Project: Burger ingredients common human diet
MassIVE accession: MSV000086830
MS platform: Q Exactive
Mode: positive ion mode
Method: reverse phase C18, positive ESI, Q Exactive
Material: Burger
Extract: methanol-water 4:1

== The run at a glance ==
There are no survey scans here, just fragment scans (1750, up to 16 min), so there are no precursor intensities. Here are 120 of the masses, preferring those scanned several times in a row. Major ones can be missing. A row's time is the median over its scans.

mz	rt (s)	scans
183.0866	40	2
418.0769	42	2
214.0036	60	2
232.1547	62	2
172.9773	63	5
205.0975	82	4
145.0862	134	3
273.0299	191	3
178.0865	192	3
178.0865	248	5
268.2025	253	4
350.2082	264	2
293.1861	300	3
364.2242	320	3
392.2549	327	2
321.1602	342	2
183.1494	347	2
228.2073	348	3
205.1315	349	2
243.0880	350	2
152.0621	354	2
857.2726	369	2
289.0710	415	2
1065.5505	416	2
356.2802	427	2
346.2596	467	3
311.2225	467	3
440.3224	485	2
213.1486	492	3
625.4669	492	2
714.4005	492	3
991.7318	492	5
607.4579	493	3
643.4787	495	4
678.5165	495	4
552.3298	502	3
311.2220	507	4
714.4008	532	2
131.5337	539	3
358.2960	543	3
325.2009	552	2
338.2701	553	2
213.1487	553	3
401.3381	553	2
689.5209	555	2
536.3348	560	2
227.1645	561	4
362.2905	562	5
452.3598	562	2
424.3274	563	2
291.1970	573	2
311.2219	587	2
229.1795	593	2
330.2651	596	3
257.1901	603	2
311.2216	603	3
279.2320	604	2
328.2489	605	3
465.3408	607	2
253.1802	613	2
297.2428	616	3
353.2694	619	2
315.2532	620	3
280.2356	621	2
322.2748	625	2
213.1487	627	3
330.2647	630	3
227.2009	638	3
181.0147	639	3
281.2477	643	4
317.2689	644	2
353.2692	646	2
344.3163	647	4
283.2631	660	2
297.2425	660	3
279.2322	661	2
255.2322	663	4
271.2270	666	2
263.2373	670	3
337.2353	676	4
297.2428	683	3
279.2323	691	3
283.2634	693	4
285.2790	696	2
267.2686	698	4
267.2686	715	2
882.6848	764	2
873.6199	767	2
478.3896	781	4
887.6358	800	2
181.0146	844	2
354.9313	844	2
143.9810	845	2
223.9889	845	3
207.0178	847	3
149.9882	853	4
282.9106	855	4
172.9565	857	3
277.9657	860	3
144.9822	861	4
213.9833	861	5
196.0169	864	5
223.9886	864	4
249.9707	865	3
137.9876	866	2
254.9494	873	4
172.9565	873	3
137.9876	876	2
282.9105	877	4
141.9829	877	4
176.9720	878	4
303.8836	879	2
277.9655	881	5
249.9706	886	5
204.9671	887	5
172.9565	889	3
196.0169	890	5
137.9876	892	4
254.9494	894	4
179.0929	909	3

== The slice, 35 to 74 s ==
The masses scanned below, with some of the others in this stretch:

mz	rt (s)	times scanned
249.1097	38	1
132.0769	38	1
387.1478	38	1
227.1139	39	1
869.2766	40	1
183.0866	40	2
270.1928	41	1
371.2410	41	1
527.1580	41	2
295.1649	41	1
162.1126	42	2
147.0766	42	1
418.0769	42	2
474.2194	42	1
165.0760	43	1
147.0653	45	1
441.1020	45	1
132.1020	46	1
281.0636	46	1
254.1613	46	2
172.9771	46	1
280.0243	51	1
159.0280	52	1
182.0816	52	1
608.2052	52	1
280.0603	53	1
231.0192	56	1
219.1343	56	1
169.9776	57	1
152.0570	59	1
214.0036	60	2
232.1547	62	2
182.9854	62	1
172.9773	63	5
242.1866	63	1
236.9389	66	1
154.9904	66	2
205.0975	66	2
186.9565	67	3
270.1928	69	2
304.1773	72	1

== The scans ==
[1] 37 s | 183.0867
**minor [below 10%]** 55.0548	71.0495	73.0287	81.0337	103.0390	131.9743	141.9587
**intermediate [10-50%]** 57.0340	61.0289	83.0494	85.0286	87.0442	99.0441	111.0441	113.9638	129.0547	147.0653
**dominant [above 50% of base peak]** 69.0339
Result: Tentative: Mannitol (C6H14O6, [M+H]+), C(O)(CO)C(O)C(O)C(O)CO, or a close isomer. (Organic oxygen compounds > Organooxygen compounds).
Annotated peaks:
- 147.0653 = C6H11O4+
- 129.0547 = C6H9O3+
- 111.0441 = C6H7O2+
- 103.0390 = C4H7O3+
- 99.0441 = C5H7O2+
- 87.0442 = C4H7O2+
- 85.0286 = C4H5O2+
- 83.0494 = C5H7O+
- 81.0337 = C5H5O+
- 73.0287 = C3H5O2+
- 71.0495 = C4H7O+
- 69.0339 = C4H5O+
- 61.0289 = C2H5O2+
- 57.0340 = C3H5O+
- 55.0548 = C4H7+

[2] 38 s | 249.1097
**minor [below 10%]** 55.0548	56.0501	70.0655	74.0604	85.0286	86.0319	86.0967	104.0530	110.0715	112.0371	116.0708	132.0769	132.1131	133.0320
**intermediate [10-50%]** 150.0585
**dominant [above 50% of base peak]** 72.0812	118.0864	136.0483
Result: Small ions: 118.0864 C5H12NO2+, 85.0286 C4H5O2+, 72.0812 C4H10N+.

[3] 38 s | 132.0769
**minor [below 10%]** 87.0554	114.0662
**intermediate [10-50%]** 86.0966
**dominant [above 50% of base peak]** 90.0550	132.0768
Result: Likely Creatine, CN(CC(=O)O)C(=N)N (C4H9N3O2, [M+H]+). Class: Carboxylic acids and derivatives.
Annotated peaks:
- 132.0768 = C4H10N3O2+ (precursor)
- 90.0550 = C3H8NO2+
Possible structures for C4H9N3O2 [M+H]+ (probability):
- Creatine, CN(CC(=O)O)C(=N)N 89%
- other 11%

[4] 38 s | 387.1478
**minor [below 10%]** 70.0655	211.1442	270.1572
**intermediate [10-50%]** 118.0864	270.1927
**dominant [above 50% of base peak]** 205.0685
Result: Elutes with scan 1, and together they fit one molecule, C6H14O6, as [M+H]+ there and [2M+Na]+ here. Likely Mannitol, OCC(O)C(O)C(O)C(O)CO or a close isomer (C6H14O6, [2M+Na]+). This ion alone may not settle the call.
Annotated peaks:
- 205.0685 = C6H14NaO6+

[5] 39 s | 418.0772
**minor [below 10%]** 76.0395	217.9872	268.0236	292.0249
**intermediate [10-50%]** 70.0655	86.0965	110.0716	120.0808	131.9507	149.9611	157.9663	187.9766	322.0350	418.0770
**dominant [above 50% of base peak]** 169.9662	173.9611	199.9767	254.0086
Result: Reads as inorganic or metal-containing ion.

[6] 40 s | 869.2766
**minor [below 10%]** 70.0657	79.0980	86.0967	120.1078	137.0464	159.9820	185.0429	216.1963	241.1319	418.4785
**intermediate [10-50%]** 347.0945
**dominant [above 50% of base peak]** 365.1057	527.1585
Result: Small ions: 137.0464 C5H5N4O+, 86.0967 C5H12N+, 70.0657 C4H8N+.

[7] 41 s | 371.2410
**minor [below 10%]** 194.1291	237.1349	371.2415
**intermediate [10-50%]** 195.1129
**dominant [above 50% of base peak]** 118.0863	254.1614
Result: Small ions: 118.0863 C5H12NO2+.

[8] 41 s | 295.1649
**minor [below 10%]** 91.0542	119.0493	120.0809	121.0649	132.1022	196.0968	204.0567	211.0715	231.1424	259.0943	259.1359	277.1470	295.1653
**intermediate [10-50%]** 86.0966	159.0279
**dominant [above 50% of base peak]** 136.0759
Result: Likely H-Tyr-Ile-OH, CCC(C)C(NC(=O)C(N)Cc1ccc(O)cc1)C(=O)O or a close isomer (C15H22N2O4, [M+H]+). Class: Carboxylic acids and derivatives.
Annotated peaks:
- 295.1653 = C15H23N2O4+ (precursor)
- 211.0715 = C9H11N2O4+
- 136.0759 = C8H10NO+
- 120.0809 = C8H10N+
- 119.0493 = C8H7O+
- 86.0966 = C5H12N+
Possible structures for C15H22N2O4 [M+H]+ (probability):
- H-Tyr-Ile-OH, CCC(C)C(NC(=O)C(N)Cc1ccc(O)cc1)C(=O)O 15%
- H-Tyr-Leu-OH, CC(C)CC(NC(=O)C(N)Cc1ccc(O)cc1)C(=O)O 9%
- other 76%

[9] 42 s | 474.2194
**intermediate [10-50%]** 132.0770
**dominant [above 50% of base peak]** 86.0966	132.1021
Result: Tentative composition C18H36NO13+. This ion alone may not settle the call.
Annotated peaks:
- 132.1021 = C6H14NO2+
- 86.0966 = C5H12N+

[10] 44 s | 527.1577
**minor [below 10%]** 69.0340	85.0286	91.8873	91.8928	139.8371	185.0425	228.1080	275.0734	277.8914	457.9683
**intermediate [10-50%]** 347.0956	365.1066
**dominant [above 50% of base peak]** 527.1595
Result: Tentative composition C18H32NaO16+.
Annotated peaks:
- 527.1595 = C18H32NaO16+ (precursor)
- 365.1066 = C12H22NaO11+
- 347.0956 = C12H20NaO10+
- 275.0734 = C9H16NaO8+
- 185.0425 = C6H10NaO5+
- 85.0286 = C4H5O2+
- 69.0340 = C4H5O+

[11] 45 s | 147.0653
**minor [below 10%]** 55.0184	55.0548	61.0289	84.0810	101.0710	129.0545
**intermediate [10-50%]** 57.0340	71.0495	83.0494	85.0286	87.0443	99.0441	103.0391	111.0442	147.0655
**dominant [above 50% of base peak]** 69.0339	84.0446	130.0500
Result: Comes out with scan 1, and together they fit one molecule, C6H14O6, as [M+H]+ there and [M+H-2H2O]+ here. So this ion is probably C6H11O4+.
Annotated peaks:
- 147.0655 = C6H11O4+ (precursor)
- 129.0545 = C6H9O3+
- 111.0442 = C6H7O2+
- 103.0391 = C4H7O3+
- 99.0441 = C5H7O2+
- 87.0443 = C4H7O2+
- 85.0286 = C4H5O2+
- 83.0494 = C5H7O+
- 71.0495 = C4H7O+
- 69.0339 = C4H5O+
- 61.0289 = C2H5O2+
- 57.0340 = C3H5O+
- 55.0548 = C4H7+
- 55.0184 = C3H3O+
Possible structures (probability):
- Isosorbide, OC1COC2C(O)COC12 as [M+H]+ 13%
- Arabino-2-deoxyhexose, OCC1OC(O)CC(O)C1O as [M+H-H2O]+ 7%
- 1,5-anhydro-glucitol, OCC1OCC(O)C(O)C1O as [M+H-H2O]+ 5%
- 2-[(1R)-1,2-dihydroxyethyl]oxolane-3,4-diol, OCC(O)C1OCC(O)C1O as [M+H-H2O]+ 4%
- other 71%

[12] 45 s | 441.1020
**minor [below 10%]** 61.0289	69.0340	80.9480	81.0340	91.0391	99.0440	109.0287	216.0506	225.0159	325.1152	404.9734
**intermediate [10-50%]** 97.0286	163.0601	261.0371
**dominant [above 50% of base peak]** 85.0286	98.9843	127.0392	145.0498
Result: C12H26O15P+; most likely C12H25O15P as [M+H]+. No structure assigned.
Annotated peaks:
- 261.0371 = C6H14O9P+
- 225.0159 = C6H10O7P+
- 163.0601 = C6H11O5+
- 145.0498 = C6H9O4+
- 127.0392 = C6H7O3+
- 109.0287 = C6H5O2+
- 98.9843 = H4O4P+
- 97.0286 = C5H5O2+
- 91.0391 = C3H7O3+
- 85.0286 = C4H5O2+
- 69.0340 = C4H5O+
- 61.0289 = C2H5O2+

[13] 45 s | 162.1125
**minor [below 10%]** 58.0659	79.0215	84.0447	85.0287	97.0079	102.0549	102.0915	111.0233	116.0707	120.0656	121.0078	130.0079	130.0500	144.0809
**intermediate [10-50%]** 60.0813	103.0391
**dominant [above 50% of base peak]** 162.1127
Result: Ion formula C7H16NO3+; adduct and structure open.
Annotated peaks:
- 162.1127 = C7H16NO3+ (precursor)
- 116.0707 = C5H10NO2+
- 103.0391 = C4H7O3+
- 102.0915 = C5H12NO+
- 85.0287 = C4H5O2+
- 84.0447 = C4H6NO+
- 60.0813 = C3H10N+
- 58.0659 = C3H8N+

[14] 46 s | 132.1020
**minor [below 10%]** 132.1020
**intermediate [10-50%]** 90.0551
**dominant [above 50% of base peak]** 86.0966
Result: [M+H]+ of C6H13NO2; a weak lead is Leucine, CC(C)CC(N)C(=O)O or something close to it. Class: Carboxylic acids and derivatives.
Annotated peaks:
- 132.1020 = C6H14NO2+ (precursor)
- 90.0551 = C3H8NO2+
- 86.0966 = C5H12N+

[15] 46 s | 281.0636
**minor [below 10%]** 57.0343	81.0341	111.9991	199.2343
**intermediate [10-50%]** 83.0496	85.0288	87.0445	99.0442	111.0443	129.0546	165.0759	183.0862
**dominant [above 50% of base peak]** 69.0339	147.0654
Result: Level 4: C6H18O10P+.
Annotated peaks:
- 183.0862 = C6H15O6+
- 147.0654 = C6H11O4+
- 129.0546 = C6H9O3+
- 111.0443 = C6H7O2+
- 99.0442 = C5H7O2+
- 87.0445 = C4H7O2+
- 85.0288 = C4H5O2+
- 83.0496 = C5H7O+
- 81.0341 = C5H5O+
- 69.0339 = C4H5O+
- 57.0343 = C3H5O+

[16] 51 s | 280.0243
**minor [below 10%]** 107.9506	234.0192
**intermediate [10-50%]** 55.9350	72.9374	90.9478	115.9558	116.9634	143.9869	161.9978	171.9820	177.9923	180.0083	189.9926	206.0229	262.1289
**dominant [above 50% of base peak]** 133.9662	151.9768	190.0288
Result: Reads as inorganic or metal-containing ion.

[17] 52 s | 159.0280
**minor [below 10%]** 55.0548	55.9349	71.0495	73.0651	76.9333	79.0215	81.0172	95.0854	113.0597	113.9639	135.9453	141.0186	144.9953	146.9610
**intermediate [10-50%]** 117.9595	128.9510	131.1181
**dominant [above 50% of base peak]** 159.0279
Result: Precursor loses H2O to 141.0186. Small ions: 141.0186 C6H5O4+, 71.0495 C4H7O+, 55.0548 C4H7+.

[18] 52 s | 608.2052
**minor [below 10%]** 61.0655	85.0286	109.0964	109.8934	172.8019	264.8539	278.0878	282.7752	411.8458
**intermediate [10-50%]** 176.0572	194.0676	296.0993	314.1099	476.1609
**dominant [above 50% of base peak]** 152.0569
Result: C22H34N5O15+; most likely C22H33N5O15 as [M+H]+. No structure assigned.
Annotated peaks:
- 476.1609 = C16H30NO15+
- 314.1099 = C11H16N5O6+
- 296.0993 = C11H14N5O5+
- 278.0878 = C10H16NO8+
- 194.0676 = C7H8N5O2+
- 176.0572 = C7H6N5O+
- 152.0569 = C5H6N5O+
- 85.0286 = C4H5O2+

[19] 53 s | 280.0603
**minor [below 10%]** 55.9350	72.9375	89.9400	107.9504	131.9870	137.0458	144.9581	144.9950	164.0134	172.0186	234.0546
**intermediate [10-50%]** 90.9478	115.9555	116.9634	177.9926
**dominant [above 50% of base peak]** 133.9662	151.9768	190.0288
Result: Reads as inorganic or metal-containing ion.

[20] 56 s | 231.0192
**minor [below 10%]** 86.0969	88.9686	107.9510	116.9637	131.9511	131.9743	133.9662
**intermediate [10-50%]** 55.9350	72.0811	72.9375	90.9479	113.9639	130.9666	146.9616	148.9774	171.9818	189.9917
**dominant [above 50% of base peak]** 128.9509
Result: Reads as inorganic or metal-containing ion.

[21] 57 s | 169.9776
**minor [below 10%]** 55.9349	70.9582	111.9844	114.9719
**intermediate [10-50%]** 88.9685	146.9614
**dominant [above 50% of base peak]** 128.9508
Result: Reads as inorganic or metal-containing ion.

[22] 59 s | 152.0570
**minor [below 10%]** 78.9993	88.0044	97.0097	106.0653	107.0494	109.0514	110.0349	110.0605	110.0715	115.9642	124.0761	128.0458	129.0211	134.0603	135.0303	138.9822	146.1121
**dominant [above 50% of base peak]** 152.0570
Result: Ion formula C5H6N5O+; adduct and structure open.

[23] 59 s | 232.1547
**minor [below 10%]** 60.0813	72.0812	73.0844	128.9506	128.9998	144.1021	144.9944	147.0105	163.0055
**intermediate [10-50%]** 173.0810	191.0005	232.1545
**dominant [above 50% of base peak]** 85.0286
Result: Lipid: CAR 4:0 (C11H21NO4, [M+H]+).
Annotated peaks:
- 232.1545 = C11H22NO4+ (precursor)
- 173.0810 = C8H13O4+
- 85.0286 = C4H5O2+
- 60.0813 = C3H10N+

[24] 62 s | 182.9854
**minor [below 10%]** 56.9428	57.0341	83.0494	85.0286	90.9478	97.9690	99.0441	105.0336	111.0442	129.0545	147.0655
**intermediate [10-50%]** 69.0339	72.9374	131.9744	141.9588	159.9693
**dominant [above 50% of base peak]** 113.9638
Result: Reads as inorganic or metal-containing ion.

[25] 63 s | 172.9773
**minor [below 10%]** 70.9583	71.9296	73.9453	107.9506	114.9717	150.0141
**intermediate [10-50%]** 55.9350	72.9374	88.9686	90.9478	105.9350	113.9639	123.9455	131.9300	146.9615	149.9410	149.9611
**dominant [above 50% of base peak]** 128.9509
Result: Reads as inorganic or metal-containing ion.

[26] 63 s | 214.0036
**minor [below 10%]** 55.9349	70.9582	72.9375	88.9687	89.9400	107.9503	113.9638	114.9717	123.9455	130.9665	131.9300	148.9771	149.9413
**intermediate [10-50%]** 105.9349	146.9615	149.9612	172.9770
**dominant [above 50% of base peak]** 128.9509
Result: Reads as inorganic or metal-containing ion.

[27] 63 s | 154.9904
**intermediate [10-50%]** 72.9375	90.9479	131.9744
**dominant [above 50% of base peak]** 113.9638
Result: Reads as inorganic or metal-containing ion.

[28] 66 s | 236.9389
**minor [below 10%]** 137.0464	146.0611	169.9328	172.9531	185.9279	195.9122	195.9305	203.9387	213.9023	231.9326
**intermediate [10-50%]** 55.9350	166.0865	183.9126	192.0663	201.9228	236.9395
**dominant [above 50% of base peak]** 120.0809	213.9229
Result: Reads as inorganic or metal-containing ion.

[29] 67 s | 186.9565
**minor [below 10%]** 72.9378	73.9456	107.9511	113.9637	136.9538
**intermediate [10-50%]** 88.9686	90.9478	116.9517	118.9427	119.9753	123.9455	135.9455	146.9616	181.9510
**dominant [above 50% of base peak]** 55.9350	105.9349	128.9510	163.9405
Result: Reads as inorganic or metal-containing ion.

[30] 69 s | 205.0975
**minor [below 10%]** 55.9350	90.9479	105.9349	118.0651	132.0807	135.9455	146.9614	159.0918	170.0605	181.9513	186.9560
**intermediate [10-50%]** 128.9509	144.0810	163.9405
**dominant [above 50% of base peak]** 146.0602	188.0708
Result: [M+H]+, C11H12N2O2, NC(Cc1c[nH]c2ccccc12)C(=O)O, Tryptophan [level 2] The isomer O=C(O)CNCc1c[nH]c2ccccc12 fits about as well.
Annotated peaks:
- 188.0708 = C11H10NO2+
- 170.0605 = C11H8NO+
- 159.0918 = C10H11N2+
- 146.0602 = C9H8NO+
- 144.0810 = C10H10N+
- 132.0807 = C9H10N+
- 118.0651 = C8H8N+

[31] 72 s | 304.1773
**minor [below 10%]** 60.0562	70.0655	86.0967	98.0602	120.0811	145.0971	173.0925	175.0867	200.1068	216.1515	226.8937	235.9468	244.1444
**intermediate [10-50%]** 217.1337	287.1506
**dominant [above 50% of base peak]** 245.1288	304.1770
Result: [M+H]+ of C15H21N5O2; a weak lead is N=C(N)NCCCC1NC(=O)C(Cc2ccccc2)NC1=O or something close to it. Class: Carboxylic acids and derivatives.
Annotated peaks:
- 304.1770 = C15H22N5O2+ (precursor)
- 287.1506 = C15H19N4O2+
- 245.1288 = C14H17N2O2+
- 244.1444 = C14H18N3O+
- 217.1337 = C13H17N2O+
- 200.1068 = C13H14NO+
- 145.0971 = C6H13N2O2+
- 98.0602 = C5H8NO+
- 70.0655 = C4H8N+

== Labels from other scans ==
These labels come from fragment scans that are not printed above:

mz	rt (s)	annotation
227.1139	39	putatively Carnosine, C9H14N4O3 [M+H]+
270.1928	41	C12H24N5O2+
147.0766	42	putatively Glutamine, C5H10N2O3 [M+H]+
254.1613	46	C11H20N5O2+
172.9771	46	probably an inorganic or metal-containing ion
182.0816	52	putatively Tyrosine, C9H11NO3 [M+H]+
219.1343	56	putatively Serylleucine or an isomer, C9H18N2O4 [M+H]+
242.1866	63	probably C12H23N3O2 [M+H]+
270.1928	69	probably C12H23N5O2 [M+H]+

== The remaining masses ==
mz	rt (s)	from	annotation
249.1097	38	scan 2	unlabelled
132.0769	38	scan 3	likely Creatine, C4H9N3O2 [M+H]+
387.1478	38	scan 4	likely Mannitol or an isomer, C6H14O6 [2M+Na]+
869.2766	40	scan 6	unlabelled
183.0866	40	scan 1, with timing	probably [M+H]+ of the molecule that gives 387.1478 (likely Mannitol or an isomer)
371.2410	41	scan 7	unlabelled
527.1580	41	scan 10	tentatively C18H32NaO16+
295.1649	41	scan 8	likely H-Tyr-Ile-OH or an isomer, C15H22N2O4 [M+H]+
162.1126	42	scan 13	C7H16NO3+
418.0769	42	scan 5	probably an inorganic or metal-containing ion
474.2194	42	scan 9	tentatively C18H36NO13+
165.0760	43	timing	probably [M+H-H2O]+ of the molecule that gives 387.1478 (likely Mannitol or an isomer)
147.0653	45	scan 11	C6H11O4+
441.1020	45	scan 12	probably C12H25O15P [M+H]+
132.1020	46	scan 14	tentatively Leucine or an isomer, C6H13NO2 [M+H]+
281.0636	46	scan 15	C6H18O10P+
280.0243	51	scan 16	probably an inorganic or metal-containing ion
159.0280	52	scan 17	unlabelled
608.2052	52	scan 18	probably C22H33N5O15 [M+H]+
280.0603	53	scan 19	probably an inorganic or metal-containing ion
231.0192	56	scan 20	probably an inorganic or metal-containing ion
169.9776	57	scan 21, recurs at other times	probably an inorganic or metal-containing ion (perhaps background, or a peak's tail)
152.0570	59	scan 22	probably C5H6N5O+
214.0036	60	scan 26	probably an inorganic or metal-containing ion
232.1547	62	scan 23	CAR 4:0, C11H21NO4 [M+H]+
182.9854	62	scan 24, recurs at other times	probably an inorganic or metal-containing ion (perhaps background, or a peak's tail)
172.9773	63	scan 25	probably an inorganic or metal-containing ion
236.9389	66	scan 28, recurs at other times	probably an inorganic or metal-containing ion (perhaps background, or a peak's tail)
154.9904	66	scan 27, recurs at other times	probably an inorganic or metal-containing ion (perhaps background, or a peak's tail)
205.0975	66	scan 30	putatively Tryptophan or an isomer, C11H12N2O2 [M+H]+
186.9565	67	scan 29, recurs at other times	probably an inorganic or metal-containing ion (perhaps background, or a peak's tail)
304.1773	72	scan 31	tentatively N=C(N)NCCCC1NC(=O)C(Cc2ccccc2)NC1=O or an isomer, C15H21N5O2 [M+H]+

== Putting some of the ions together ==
- At 38 s, 3 masses probably come from one molecule, likely Mannitol or an isomer (C6H14O6): 387.1478 [2M+Na]+, 183.0866 [M+H]+ and 165.0760 [M+H-H2O]+.